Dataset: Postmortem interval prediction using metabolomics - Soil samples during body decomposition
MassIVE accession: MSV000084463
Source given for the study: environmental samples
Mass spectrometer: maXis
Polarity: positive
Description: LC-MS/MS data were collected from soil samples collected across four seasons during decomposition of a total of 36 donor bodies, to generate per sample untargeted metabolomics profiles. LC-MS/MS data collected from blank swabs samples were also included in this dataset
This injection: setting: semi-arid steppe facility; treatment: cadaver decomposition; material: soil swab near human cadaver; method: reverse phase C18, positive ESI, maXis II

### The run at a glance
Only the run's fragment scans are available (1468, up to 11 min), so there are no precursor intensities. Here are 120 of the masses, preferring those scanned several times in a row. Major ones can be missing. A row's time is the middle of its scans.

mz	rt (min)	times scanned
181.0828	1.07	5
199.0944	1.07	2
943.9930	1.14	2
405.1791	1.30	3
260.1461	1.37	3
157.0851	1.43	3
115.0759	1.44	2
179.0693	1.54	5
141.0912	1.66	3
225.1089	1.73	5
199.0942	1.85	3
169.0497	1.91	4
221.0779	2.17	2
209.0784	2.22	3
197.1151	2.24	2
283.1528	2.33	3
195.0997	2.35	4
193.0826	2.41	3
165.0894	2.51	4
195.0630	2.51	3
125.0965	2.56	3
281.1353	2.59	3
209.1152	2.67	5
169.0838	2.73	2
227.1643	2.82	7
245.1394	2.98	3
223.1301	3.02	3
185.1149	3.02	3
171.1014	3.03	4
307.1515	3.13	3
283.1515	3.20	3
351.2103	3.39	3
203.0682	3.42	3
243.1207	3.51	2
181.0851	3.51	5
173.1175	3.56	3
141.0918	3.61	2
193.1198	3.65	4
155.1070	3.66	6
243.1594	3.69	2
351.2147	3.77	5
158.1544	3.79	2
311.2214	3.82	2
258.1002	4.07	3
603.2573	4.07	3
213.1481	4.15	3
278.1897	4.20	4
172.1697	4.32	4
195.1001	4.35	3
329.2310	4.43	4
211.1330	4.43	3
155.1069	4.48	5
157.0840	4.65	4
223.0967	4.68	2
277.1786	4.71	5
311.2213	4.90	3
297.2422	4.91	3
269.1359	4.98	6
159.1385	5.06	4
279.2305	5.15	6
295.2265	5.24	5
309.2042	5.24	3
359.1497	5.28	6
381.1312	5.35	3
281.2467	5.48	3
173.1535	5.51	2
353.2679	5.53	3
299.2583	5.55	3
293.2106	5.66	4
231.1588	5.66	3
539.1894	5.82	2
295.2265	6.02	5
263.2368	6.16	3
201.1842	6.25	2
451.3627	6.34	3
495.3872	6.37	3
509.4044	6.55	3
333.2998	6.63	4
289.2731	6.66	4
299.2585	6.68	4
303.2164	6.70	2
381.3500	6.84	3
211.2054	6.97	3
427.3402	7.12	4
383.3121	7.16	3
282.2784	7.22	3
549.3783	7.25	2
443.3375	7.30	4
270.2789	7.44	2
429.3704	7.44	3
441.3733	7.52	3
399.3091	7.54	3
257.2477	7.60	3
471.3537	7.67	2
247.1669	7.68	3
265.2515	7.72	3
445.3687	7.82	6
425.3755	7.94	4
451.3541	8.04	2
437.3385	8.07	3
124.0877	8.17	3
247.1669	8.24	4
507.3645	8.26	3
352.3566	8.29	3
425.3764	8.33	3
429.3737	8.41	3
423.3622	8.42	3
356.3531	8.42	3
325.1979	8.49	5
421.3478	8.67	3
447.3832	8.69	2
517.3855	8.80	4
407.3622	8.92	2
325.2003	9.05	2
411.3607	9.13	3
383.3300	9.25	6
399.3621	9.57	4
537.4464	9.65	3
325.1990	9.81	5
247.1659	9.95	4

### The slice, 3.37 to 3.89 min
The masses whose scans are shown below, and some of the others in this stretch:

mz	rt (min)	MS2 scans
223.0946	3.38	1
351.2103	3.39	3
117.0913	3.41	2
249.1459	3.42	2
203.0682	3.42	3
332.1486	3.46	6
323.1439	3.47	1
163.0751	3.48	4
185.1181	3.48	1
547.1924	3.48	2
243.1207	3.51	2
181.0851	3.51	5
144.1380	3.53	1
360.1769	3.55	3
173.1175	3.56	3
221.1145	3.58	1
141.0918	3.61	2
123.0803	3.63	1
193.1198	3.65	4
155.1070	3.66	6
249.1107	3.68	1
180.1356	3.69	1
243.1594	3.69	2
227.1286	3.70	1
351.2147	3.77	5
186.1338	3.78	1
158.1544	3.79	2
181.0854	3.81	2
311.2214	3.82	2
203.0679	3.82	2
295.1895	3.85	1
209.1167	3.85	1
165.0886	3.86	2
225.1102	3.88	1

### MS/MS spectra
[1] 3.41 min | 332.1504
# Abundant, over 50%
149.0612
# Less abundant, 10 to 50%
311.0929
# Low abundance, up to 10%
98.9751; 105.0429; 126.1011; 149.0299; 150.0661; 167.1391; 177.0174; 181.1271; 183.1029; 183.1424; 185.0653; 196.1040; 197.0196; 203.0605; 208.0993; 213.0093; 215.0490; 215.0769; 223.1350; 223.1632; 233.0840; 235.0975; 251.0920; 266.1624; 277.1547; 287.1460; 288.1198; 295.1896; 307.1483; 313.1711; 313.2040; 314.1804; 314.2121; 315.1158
Tentative composition C18H22NO5+. A better scan would help confirm this. (p = 0.82)

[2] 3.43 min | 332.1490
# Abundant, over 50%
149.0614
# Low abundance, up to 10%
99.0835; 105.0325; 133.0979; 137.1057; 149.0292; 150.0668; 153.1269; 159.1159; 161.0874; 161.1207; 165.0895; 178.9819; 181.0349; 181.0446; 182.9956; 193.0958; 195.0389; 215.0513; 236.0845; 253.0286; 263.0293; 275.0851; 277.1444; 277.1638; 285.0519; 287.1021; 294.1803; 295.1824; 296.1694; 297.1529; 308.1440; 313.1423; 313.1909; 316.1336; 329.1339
Tentative composition C18H22NO5+. A better scan would help confirm this. (p = 0.80)

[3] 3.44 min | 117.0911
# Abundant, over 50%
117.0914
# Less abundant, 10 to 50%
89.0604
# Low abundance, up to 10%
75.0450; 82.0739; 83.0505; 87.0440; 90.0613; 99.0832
Ion C6H13O2+, likely [M+H]+ of C6H12O2; structure open. (p = 0.98).
Chance of each structure for C6H12O2 [M+H]+: hexanoate, CCCCCC(=O)O: 37%; 4-Methylvaleric acid, CC(C)CCC(=O)O: 7%; 2-Methylvaleric Acid, CCCC(C)C(=O)O: 4%; 2,2-dimethylbutyric acid, CCC(C)(C)C(=O)O: 3%; 2-ethylbutyric acid, CCC(CC)C(=O)O: 3%; other: 46%

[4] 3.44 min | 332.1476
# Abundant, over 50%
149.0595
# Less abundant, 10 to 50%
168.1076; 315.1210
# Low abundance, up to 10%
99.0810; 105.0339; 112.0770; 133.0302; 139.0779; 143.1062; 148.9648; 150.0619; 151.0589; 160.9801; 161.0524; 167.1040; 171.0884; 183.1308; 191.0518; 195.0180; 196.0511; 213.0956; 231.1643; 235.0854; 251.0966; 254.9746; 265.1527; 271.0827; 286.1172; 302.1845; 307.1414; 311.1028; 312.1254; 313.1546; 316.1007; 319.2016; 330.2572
Losses from the precursor: NH3 to 315.1210. Tentative composition C18H22NO5+. (p = 0.67)

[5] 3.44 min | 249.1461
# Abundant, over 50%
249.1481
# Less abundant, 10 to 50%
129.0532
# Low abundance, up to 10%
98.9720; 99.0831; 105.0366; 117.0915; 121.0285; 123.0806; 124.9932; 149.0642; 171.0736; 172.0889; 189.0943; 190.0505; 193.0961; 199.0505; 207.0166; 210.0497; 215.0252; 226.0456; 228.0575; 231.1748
Tentative composition C13H22NaO3+. This ion alone may not settle the call.

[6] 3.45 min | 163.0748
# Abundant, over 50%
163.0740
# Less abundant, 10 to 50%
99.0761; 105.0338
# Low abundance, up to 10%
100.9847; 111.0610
Ion C10H11O2+, likely [M+H]+ of C10H10O2; structure open.

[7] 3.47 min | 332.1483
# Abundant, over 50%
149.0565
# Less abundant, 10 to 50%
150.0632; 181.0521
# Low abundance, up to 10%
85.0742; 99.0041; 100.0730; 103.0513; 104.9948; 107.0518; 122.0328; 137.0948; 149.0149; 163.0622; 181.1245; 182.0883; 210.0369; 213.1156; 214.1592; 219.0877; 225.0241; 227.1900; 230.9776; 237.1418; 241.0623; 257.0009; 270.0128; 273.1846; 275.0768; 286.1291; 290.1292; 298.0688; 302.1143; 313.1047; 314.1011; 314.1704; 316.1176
Tentative composition C18H22NO5+. A better scan would help confirm this. Much of the strong signal is not assigned to this ion.

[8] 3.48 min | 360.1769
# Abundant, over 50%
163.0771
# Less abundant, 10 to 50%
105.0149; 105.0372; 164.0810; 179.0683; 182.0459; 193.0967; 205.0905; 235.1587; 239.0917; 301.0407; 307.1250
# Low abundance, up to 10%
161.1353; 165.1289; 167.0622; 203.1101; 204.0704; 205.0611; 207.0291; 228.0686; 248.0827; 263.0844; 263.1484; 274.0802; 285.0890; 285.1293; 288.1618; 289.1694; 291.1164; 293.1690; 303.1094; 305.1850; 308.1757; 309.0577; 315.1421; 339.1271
Likely Di(propylene glycol) dibenzoate, CC(COCC(C)OC(=O)c1ccccc1)OC(=O)c1ccccc1 or a close isomer (C20H22O5, [M+NH4]+). (p = 0.77). Likely class: Benzene and substituted derivatives. A better scan would help confirm this.
Chance of each structure for C20H22O5 [M+NH4]+: Di(propylene glycol) dibenzoate, CC(COCC(C)OC(=O)c1ccccc1)OC(=O)c1ccccc1: 42%; 2-(2-benzoyloxypropoxy)propyl benzoate, CC(COC(=O)c1ccccc1)OCC(C)OC(=O)c1ccccc1: 17%; 2-(1-benzoyloxypropan-2-yloxy)propyl benzoate, CC(COC(=O)c1ccccc1)OC(C)COC(=O)c1ccccc1: 9%; 3-(3-benzoyloxypropoxy)propyl benzoate, O=C(OCCCOCCCOC(=O)c1ccccc1)c1ccccc1: 7%; other: 25%

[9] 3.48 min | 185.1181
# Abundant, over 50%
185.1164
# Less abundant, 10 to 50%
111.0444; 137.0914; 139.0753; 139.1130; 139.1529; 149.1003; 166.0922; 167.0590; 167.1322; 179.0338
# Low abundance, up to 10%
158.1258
Losses from the precursor: CH2O2 to 139.1130, C2H6O to 139.0753. Tentative composition C10H17O3+. A better scan would help confirm this.

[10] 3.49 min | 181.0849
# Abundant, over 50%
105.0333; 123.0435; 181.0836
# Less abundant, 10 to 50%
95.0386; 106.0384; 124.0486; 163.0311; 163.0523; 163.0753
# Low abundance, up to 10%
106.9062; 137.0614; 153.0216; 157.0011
Losses from the precursor: H2O to 163.0753. Ion C10H13O3+, likely [M+H]+ of C10H12O3; structure open. A better scan would help confirm this. (p = 0.88).
Chance of each structure for C10H12O3 [M+H]+: 3-hydroxypropyl benzoate, O=C(OCCCO)c1ccccc1: 6%; 2-hydroxypropyl benzoate, CC(O)COC(=O)c1ccccc1: 6%; 1-hydroxypropan-2-yl benzoate, CC(CO)OC(=O)c1ccccc1: 3%; other: 85%

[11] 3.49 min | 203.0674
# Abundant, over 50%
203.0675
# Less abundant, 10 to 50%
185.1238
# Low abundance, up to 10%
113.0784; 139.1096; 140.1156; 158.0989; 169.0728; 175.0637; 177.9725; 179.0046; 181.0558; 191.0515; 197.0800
Tentative composition C10H12NaO3+. This ion alone may not settle the call.

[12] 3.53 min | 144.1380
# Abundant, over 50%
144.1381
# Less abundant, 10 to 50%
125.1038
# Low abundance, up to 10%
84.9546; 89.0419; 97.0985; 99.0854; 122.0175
Tentative composition C8H18NO+.

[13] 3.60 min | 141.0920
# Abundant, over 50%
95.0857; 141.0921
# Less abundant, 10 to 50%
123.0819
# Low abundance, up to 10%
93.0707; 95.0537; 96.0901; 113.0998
Ion C8H13O2+, likely [M+H]+ of C8H12O2; structure open. (p = 0.97)

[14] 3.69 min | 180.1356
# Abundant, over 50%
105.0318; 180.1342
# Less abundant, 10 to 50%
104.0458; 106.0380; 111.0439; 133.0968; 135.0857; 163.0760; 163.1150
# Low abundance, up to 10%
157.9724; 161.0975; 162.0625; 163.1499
Tentative composition C9H19NNaO+. This ion alone may not settle the call.

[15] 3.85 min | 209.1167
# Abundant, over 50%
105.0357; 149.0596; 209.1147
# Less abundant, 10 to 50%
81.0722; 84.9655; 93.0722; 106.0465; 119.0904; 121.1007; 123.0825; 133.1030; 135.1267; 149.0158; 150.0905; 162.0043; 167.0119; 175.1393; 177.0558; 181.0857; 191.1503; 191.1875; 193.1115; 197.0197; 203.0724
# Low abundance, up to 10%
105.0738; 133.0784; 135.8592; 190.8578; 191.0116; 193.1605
Losses from the precursor: C2H4 to 181.0857. Tentative composition C12H17O3+. A better scan would help confirm this. Much of the strong signal is not assigned to this ion.

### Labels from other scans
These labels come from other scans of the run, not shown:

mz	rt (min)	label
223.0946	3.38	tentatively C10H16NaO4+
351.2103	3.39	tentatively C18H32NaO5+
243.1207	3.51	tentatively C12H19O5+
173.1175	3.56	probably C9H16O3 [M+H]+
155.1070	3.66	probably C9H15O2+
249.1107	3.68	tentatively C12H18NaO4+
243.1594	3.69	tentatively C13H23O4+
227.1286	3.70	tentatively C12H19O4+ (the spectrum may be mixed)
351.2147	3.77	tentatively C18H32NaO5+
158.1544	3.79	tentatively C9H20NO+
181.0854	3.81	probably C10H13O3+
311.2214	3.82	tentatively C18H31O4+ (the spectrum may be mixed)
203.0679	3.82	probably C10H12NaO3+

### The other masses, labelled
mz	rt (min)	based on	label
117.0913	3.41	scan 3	probably C6H12O2 [M+H]+
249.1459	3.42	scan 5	tentatively C13H22NaO3+
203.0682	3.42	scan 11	tentatively C10H12NaO3+
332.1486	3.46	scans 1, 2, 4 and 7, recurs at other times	tentatively C18H22NO5+ (perhaps background, or a peak's tail)
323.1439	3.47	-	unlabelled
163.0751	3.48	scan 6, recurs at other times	probably C10H10O2 [M+H]+ (perhaps background, or a peak's tail)
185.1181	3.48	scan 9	tentatively C10H17O3+
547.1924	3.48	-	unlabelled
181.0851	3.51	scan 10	probably C10H12O3 [M+H]+
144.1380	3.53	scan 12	tentatively C8H18NO+
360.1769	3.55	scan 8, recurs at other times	likely Di(propylene glycol) dibenzoate or an isomer, C20H22O5 [M+NH4]+, usually a lab contaminant (perhaps background, or a peak's tail)
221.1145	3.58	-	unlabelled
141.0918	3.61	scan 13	probably C8H12O2 [M+H]+
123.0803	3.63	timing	probably [M+H-H2O]+ of the molecule that gives 141.0918 (C8H12O2)
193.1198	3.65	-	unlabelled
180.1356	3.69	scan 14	tentatively C9H19NNaO+
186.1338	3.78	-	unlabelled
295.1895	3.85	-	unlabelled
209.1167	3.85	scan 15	tentatively C12H17O3+ (the spectrum may be mixed)
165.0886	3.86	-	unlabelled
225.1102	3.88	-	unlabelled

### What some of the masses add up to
- At 3.61 min, 2 masses probably come from one molecule, C8H12O2: 141.0918 [M+H]+ and 123.0803 [M+H-H2O]+.